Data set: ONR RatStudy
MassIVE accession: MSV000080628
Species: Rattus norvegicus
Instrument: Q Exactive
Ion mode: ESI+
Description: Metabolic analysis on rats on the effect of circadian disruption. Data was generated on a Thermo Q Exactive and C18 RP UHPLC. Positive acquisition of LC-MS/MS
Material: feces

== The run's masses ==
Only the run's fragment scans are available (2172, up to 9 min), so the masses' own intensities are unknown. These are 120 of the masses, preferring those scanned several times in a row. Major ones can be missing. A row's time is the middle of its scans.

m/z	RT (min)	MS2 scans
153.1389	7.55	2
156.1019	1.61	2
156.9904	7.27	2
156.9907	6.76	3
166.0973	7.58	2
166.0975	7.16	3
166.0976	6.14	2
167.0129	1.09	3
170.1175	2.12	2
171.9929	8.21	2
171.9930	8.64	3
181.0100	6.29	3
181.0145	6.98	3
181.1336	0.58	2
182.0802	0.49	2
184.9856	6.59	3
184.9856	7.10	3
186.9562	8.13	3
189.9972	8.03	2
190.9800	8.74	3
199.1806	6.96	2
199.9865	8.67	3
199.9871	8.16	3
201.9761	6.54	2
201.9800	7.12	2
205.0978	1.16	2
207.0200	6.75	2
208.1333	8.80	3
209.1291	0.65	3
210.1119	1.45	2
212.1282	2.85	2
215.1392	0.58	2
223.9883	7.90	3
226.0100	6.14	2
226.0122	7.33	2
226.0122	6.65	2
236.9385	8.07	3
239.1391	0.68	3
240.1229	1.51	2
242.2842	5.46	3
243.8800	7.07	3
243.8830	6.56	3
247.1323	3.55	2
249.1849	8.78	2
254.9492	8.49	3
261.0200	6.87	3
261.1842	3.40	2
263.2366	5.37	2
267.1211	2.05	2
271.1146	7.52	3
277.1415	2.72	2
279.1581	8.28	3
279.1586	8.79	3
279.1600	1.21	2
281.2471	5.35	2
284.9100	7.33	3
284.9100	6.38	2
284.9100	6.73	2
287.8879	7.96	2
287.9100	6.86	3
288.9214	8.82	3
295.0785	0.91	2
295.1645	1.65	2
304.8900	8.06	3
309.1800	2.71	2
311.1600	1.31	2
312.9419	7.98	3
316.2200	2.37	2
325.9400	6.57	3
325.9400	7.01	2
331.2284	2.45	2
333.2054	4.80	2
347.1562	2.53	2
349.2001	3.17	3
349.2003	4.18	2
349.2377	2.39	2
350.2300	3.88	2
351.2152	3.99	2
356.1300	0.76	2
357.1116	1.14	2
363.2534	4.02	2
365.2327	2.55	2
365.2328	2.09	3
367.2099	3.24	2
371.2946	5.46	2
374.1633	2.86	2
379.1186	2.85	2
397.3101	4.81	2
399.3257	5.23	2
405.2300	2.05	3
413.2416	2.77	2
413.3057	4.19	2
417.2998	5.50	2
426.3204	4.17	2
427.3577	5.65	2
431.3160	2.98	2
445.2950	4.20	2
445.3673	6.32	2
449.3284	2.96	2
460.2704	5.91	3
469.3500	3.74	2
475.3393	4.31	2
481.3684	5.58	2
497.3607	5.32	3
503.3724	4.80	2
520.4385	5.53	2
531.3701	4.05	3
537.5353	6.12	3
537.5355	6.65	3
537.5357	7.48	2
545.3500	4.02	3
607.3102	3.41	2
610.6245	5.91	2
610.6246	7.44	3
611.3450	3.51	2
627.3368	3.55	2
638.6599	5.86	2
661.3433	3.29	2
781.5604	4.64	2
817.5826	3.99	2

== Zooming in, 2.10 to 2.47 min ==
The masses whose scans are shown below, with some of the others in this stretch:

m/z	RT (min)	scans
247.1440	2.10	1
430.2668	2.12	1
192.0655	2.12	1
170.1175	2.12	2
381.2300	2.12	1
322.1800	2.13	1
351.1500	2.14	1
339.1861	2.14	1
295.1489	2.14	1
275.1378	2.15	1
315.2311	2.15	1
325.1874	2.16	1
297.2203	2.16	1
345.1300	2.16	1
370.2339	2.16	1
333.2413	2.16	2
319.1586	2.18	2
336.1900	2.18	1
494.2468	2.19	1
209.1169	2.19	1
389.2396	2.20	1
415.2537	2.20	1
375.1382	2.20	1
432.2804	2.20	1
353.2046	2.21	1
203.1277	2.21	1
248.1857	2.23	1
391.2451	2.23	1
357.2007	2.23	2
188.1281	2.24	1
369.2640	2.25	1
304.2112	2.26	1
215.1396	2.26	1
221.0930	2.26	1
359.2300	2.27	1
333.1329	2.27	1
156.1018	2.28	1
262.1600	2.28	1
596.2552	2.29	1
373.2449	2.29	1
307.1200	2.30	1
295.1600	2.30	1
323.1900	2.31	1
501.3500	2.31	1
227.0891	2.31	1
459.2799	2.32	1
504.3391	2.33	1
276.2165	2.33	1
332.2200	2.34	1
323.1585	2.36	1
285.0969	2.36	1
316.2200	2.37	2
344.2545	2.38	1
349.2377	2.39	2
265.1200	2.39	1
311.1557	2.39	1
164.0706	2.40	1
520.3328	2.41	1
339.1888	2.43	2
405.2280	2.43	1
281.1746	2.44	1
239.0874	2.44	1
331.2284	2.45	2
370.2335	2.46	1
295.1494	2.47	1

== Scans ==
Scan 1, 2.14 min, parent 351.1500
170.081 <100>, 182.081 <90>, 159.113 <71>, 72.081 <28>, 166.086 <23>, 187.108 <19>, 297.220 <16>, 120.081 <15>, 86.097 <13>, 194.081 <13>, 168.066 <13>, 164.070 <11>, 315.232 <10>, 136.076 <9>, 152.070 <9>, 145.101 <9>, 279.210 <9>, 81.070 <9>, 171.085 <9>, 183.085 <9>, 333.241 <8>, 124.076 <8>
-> Low-mass fragments fit 145.101 C11H13+, 120.081 C8H10N+, 86.097 C5H12N+, 81.070 C6H9+, 72.081 C4H10N+. Formula candidates: C12H23N4O8+, score 0.08. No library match.

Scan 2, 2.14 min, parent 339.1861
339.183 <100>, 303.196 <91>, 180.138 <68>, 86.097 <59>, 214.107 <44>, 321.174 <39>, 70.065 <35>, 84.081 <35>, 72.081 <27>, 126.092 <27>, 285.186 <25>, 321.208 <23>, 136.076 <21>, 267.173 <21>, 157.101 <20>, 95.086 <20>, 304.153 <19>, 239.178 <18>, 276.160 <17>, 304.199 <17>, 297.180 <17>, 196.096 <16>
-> Low-mass fragments fit 157.101 C12H13+, 95.086 C7H11+, 86.097 C5H12N+, 84.081 C5H10N+, 72.081 C4H10N+, 70.065 C4H8N+. No formula scored well. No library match.

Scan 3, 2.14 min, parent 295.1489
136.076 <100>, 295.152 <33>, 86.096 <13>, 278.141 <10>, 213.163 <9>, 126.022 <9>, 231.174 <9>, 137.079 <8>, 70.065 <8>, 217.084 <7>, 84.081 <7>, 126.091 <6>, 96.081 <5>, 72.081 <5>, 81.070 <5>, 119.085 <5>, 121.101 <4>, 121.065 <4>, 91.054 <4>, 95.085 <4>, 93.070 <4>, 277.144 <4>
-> Low-mass fragments fit 96.081 C6H10N+, 86.096 C5H12N+, 84.081 C5H10N+, 70.065 C4H8N+. No formula scored well. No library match.

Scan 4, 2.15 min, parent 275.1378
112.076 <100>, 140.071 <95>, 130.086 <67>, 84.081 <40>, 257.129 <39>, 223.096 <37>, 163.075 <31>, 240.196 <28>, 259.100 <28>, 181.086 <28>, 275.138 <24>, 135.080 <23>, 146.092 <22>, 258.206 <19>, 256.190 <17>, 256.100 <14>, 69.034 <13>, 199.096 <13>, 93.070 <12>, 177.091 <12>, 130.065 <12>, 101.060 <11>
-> Mass differences fit H2O to 257.129. Formula candidates: C15H19N2O3+, score 0.53. Top candidate: [M+H]+ of C15H18N2O3. Assuming C15H19N2O3+: fragments: 257.129 C15H17N2O2+, 181.086 C10H13O3+, 177.091 C11H13O2+, 163.075 C10H11O2+, 140.071 C7H10NO2+, 135.080 C9H11O+, 130.086 C6H12NO2+, 130.065 C9H8N+, 112.076 C6H10NO+, 101.060 C5H9O2+, 93.070 C7H9+, 84.081 C5H10N+, 69.034 C4H5O+. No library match.

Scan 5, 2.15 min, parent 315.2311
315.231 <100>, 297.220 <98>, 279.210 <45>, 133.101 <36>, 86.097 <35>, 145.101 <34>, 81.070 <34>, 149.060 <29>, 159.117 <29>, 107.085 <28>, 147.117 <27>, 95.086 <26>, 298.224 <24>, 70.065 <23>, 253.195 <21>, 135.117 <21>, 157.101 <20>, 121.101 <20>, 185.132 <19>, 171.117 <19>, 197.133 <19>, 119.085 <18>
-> Mass differences fit H2O to 297.220, 2 H2O to 279.210. Low-mass fragments fit 171.117 C13H15+, 159.117 C12H15+, 157.101 C12H13+, 147.117 C11H15+, 145.101 C11H13+, 135.117 C10H15+, 133.101 C10H13+, 119.085 C9H11+, 107.085 C8H11+, 95.086 C7H11+, 86.097 C5H12N+, 81.070 C6H9+, 70.065 C4H8N+. No formula scored well. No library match.

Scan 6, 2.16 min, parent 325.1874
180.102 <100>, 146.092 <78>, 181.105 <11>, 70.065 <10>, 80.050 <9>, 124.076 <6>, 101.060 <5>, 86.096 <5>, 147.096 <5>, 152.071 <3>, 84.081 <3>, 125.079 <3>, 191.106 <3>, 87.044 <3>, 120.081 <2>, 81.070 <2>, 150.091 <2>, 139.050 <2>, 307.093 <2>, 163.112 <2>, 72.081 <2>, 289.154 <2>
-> Low-mass fragments fit 86.096 C5H12N+, 80.050 C5H6N+, 70.065 C4H8N+. Formula candidates: C15H25N4O4+, score 0.15. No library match.

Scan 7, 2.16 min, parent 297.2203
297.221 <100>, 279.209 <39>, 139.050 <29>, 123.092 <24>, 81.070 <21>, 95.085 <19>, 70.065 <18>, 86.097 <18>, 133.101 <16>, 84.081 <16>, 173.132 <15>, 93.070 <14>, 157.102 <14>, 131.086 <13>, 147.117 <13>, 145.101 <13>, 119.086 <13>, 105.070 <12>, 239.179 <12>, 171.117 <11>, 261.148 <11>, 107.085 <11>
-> Mass differences fit H2O to 279.209. Low-mass fragments fit 173.132 C13H17+, 171.117 C13H15+, 157.102 C12H13+, 147.117 C11H15+, 145.101 C11H13+, 133.101 C10H13+, 131.086 C10H11+, 119.086 C9H11+, 107.085 C8H11+, 105.070 C8H9+, 95.085 C7H11+, 93.070 C7H9+, 86.097 C5H12N+, 84.081 C5H10N+, 81.070 C6H9+, 70.065 C4H8N+. No formula scored well. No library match.

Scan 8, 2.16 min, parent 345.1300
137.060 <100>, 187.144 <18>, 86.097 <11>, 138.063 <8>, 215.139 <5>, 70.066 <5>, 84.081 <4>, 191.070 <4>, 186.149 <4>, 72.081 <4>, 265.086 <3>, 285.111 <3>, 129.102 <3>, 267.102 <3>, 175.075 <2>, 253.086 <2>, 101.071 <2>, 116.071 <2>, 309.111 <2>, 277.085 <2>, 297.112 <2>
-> Low-mass fragments fit 86.097 C5H12N+. No formula scored well. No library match.

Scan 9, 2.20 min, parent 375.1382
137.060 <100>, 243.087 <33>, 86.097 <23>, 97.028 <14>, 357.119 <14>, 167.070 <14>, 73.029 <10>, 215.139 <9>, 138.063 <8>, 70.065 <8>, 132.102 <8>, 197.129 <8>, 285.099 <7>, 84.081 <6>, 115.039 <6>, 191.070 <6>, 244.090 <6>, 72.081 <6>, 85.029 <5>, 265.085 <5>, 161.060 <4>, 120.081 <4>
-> Low-mass fragments fit 115.039 C5H7O3+, 86.097 C5H12N+, 85.029 C4H5O2+, 84.081 C5H10N+, 73.029 C3H5O2+, 72.081 C4H10N+, 70.065 C4H8N+. Formula candidates: C15H23N2O9+, score 0.13; C19H23N2O4S+, score 0.10. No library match.

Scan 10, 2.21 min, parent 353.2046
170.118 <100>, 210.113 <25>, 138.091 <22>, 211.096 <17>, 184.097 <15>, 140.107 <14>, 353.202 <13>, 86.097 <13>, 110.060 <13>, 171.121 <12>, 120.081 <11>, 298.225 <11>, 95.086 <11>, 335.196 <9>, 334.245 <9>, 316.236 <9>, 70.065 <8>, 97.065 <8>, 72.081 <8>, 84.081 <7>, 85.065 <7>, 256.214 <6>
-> Ion formula probably C18H29N2O5+. Confidence 0.70.
Fragment ions:
  70.065: C4H8N+
  72.081: C4H10N+
  84.081: C5H10N+
  85.065: C5H9O+
  86.097: C5H12N+
  95.086: C7H11+
  97.065: C6H9O+
  110.060: C6H8NO+
  120.081: C8H10N+
  138.091: C8H12NO+
  140.107: C8H14NO+
  170.118: C9H16NO2+
  184.097: C9H14NO3+
  210.113: C11H16NO3+
  211.096: C11H15O4+
  335.196: C18H27N2O4+

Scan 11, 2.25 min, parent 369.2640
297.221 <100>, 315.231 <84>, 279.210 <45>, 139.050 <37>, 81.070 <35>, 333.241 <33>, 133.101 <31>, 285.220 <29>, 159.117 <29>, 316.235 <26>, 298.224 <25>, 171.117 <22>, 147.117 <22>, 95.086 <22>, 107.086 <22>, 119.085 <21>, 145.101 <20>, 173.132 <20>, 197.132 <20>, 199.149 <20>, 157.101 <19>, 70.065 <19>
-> Mass differences fit 3 H2O to 315.231. Low-mass fragments fit 159.117 C12H15+, 157.101 C12H13+, 147.117 C11H15+, 145.101 C11H13+, 133.101 C10H13+, 119.085 C9H11+, 107.086 C8H11+, 95.086 C7H11+, 81.070 C6H9+, 70.065 C4H8N+. No formula scored well. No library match.

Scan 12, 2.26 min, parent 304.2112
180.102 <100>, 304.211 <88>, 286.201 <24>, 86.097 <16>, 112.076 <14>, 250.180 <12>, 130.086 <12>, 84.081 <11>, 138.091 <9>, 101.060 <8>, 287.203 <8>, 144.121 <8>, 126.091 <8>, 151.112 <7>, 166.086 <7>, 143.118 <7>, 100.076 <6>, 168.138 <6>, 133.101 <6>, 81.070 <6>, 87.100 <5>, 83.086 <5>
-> Likely formula C15H29NO5 ([M+H]+, ion C15H30NO5+).

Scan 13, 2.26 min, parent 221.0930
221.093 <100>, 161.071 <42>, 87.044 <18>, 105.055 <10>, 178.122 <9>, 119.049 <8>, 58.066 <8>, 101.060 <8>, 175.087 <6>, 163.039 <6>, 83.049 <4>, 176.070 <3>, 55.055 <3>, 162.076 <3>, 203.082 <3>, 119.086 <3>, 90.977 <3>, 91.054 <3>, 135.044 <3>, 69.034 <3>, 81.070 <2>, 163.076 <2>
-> Likely formula C11H12N2O3 ([M+H]+, ion C11H13N2O3+). A better scan would help confirm this. Confidence 0.76.
Fragment ions:
  55.055: C4H7+
  58.066: C3H8N+
  69.034: C4H5O+
  81.070: C6H9+
  83.049: C5H7O+
  87.044: C4H7O2+
  91.054: C7H7+
  101.060: C5H9O2+
  105.055: C4H9O3+
  119.049: C8H7O+
  119.086: C9H11+
  135.044: C8H7O2+
  161.071: C9H9N2O+
  163.039: C9H7O3+
  163.076: C10H11O2+
  175.087: C10H11N2O+
  176.070: C10H10NO2+
  203.082: C11H11N2O2+
  221.093: C11H13N2O3+ precursor

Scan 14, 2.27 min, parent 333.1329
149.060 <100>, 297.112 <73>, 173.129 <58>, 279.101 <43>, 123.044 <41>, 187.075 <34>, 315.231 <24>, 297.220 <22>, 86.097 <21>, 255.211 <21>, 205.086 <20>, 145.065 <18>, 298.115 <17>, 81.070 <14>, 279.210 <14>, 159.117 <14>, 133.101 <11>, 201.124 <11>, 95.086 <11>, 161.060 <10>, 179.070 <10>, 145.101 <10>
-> Mass differences fit 2 H2O to 297.112, 3 H2O to 279.101, C6H10O4 to 187.075. Low-mass fragments fit 159.117 C12H15+, 145.101 C11H13+, 133.101 C10H13+, 95.086 C7H11+, 86.097 C5H12N+, 81.070 C6H9+. No formula scored well. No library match.

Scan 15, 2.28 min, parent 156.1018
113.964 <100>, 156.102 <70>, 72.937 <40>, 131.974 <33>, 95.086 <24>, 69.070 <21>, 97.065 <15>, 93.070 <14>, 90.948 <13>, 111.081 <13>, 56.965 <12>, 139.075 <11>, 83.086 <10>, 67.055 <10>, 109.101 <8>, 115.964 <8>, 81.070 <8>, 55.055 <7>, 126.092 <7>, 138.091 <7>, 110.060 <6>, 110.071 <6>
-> Composition C8H14NO2+; not identified further. Some main peaks are unassigned, so the spectrum may be mixed.

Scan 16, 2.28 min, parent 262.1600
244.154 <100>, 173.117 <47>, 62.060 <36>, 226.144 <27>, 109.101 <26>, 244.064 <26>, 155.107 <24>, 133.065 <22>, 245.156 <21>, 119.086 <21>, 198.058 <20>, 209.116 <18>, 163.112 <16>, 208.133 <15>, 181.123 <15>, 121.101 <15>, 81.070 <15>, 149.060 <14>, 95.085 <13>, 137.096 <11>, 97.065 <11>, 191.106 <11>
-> Low-mass fragments fit 109.101 C8H13+, 95.085 C7H11+, 81.070 C6H9+, 62.060 C2H8NO+. No formula scored well. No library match.

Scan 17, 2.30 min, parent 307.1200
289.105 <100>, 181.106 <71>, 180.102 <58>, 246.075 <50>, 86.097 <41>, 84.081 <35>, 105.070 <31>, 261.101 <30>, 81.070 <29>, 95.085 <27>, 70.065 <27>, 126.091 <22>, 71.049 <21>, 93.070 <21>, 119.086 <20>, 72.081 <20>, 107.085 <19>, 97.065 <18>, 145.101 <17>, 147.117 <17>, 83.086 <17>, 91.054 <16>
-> Ion formula probably C14H19N4O2S+. The call may need more than this one scan. Confidence 0.70.
Fragment ions:
  70.065: C4H8N+
  71.049: C4H7O+
  72.081: C4H10N+
  81.070: C6H9+
  83.086: C6H11+
  84.081: C5H10N+
  86.097: C5H12N+
  91.054: C7H7+
  93.070: C7H9+
  95.085: C7H11+
  97.065: C6H9O+
  105.070: C8H9+
  107.085: C8H11+
  119.086: C9H11+
  126.091: C7H12NO+
  145.101: C11H13+
  147.117: C11H15+
  180.102: C10H14NO2+
  181.106: C11H17S+
Structure candidates for C14H19N4O2S [M]+, most likely first:
  CC(=O)OCCc1sc[n+](Cc2cnc(C)nc2N)c1C (15%)
  CC(=O)Nc1nc(C)ncc1C[n+]1csc(CCO)c1C (in silico) (8%)
  not listed (77%)

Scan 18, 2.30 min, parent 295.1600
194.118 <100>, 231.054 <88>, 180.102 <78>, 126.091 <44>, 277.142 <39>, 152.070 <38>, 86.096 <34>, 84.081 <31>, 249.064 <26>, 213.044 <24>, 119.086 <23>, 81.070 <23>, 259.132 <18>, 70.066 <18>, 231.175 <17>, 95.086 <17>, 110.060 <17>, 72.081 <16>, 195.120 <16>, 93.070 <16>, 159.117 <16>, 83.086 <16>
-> Low-mass fragments fit 95.086 C7H11+, 93.070 C7H9+, 86.096 C5H12N+, 84.081 C5H10N+, 83.086 C6H11+, 81.070 C6H9+, 72.081 C4H10N+, 70.066 C4H8N+. No formula scored well. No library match.

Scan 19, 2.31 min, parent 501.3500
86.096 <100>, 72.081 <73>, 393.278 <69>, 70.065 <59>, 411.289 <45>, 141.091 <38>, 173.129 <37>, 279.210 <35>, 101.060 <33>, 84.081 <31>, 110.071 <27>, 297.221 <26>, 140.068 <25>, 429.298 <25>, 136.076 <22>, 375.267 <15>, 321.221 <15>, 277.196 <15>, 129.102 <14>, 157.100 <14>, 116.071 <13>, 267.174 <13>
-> Low-mass fragments fit 116.071 C5H10NO2+, 86.096 C5H12N+, 84.081 C5H10N+, 72.081 C4H10N+, 70.065 C4H8N+. No formula scored well. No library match.

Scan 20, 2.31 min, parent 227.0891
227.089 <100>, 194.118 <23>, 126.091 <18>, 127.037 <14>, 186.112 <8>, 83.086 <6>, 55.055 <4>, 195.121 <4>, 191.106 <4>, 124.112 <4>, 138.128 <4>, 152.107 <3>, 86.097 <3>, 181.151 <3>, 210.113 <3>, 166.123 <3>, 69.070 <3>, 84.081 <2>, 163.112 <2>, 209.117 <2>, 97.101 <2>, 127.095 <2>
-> Low-mass fragments fit 97.101 C7H13+, 84.081 C5H10N+, 83.086 C6H11+, 69.070 C5H9+, 55.055 C4H7+. No formula scored well. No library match.

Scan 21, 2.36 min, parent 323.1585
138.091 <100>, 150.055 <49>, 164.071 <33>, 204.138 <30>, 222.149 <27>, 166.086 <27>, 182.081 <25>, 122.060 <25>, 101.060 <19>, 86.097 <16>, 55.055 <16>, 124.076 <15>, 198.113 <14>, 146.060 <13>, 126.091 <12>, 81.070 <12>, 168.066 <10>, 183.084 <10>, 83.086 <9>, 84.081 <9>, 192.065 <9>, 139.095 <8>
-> Ion formula probably C16H23N2O5+. Another ion of the same compound would help confirm this. Confidence 0.55.
Fragment ions:
  55.055: C4H7+
  81.070: C6H9+
  83.086: C6H11+
  84.081: C5H10N+
  86.097: C5H12N+
  101.060: C5H9O2+
  122.060: C7H8NO+
  124.076: C7H10NO+
  126.091: C7H12NO+
  138.091: C8H12NO+
  146.060: C9H8NO+
  150.055: C8H8NO2+
  164.071: C9H10NO2+
  166.086: C9H12NO2+
  168.066: C8H10NO3+
  182.081: C9H12NO3+
  192.065: C10H10NO3+
  198.113: C10H16NO3+
  204.138: C13H18NO+
  222.149: C13H20NO2+

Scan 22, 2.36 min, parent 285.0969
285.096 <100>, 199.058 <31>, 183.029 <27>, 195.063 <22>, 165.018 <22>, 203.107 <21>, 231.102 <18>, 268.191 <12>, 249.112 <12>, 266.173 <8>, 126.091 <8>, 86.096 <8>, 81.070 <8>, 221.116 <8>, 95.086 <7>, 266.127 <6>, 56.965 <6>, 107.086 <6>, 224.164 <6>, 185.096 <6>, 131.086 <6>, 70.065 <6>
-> Low-mass fragments fit 107.086 C8H11+, 95.086 C7H11+, 81.070 C6H9+, 70.065 C4H8N+. No formula scored well. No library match.

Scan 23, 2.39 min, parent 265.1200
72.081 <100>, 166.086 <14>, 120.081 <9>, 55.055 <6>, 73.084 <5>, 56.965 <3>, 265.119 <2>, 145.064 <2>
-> Low-mass fragments fit 120.081 C8H10N+, 72.081 C4H10N+, 55.055 C4H7+. Formula candidates: C10H21N2O4S+, score 0.15. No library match.

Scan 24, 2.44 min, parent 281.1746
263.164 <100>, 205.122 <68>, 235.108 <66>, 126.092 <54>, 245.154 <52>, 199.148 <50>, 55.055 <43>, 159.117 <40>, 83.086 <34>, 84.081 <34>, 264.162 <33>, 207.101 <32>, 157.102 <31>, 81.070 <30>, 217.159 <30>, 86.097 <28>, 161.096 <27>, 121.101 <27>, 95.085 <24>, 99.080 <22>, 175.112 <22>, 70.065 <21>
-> Mass differences fit H2O to 263.164, 2 H2O to 245.154, CH2O2 + H2O to 217.159. Low-mass fragments fit 159.117 C12H15+, 95.085 C7H11+, 86.097 C5H12N+, 84.081 C5H10N+, 83.086 C6H11+, 81.070 C6H9+, 70.065 C4H8N+, 55.055 C4H7+. Formula candidates: C10H26N4O3P+, score 0.23. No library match.

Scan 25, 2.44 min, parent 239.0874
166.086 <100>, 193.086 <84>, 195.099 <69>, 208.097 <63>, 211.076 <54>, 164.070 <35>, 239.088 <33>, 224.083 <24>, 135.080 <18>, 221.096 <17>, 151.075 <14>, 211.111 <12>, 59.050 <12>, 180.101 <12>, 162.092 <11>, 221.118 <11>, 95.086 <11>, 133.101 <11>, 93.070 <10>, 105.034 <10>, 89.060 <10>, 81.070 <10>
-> Ion formula probably C10H16NaO5+. A better scan would help confirm this.

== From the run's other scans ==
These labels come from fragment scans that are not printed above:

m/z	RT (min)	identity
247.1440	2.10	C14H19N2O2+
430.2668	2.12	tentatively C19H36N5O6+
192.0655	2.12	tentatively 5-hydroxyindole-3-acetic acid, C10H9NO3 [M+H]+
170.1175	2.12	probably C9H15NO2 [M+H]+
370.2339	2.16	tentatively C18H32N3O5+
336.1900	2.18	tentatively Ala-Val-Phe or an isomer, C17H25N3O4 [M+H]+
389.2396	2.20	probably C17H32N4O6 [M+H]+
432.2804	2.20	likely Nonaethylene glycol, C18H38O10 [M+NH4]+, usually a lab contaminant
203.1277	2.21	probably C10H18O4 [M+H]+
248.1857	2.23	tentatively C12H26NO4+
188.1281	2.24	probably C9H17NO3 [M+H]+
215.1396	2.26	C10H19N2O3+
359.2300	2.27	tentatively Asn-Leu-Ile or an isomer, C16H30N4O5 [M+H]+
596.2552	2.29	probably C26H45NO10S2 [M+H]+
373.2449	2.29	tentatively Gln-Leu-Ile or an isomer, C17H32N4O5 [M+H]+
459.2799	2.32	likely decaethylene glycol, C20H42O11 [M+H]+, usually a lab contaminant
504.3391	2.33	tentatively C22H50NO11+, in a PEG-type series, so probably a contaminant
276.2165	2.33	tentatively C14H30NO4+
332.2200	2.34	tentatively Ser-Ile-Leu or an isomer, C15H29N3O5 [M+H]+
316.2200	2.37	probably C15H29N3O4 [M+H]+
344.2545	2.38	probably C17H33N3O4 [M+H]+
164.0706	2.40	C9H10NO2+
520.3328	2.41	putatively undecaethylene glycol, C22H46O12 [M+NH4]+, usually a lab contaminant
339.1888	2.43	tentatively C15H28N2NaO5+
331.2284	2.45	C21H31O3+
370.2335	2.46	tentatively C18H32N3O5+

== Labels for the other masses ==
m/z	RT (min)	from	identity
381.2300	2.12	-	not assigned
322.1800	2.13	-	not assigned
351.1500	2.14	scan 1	not assigned
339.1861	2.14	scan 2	not assigned
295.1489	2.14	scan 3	not assigned
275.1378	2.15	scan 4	not assigned
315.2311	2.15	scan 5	not assigned
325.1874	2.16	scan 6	not assigned
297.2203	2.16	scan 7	not assigned
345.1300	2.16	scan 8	not assigned
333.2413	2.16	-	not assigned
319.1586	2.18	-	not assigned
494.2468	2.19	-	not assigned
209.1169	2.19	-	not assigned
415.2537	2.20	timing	probably [M+H]+ of the molecule that gives 432.2804 (likely Nonaethylene glycol), usually a lab contaminant
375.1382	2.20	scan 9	not assigned
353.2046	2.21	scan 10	tentatively C18H29N2O5+
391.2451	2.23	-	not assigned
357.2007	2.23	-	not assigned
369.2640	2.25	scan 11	not assigned
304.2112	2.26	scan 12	probably C15H29NO5 [M+H]+
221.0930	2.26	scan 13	probably C11H12N2O3 [M+H]+
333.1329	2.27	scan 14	not assigned
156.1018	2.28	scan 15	probably C8H14NO2+ (the spectrum may be mixed)
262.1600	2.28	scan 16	not assigned
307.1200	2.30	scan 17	tentatively C14H19N4O2S+
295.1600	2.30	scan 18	not assigned
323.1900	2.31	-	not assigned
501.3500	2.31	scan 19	not assigned
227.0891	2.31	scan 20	not assigned
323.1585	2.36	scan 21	tentatively C16H23N2O5+
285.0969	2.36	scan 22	not assigned
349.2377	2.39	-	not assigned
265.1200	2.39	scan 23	not assigned
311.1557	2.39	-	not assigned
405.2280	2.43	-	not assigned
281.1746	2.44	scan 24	not assigned
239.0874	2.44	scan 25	tentatively C10H16NaO5+
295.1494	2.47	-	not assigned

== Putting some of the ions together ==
- At 2.20 min, 2 masses probably come from one molecule, likely Nonaethylene glycol (C18H38O10), usually a lab contaminant: 432.2804 [M+NH4]+ and 415.2537 [M+H]+.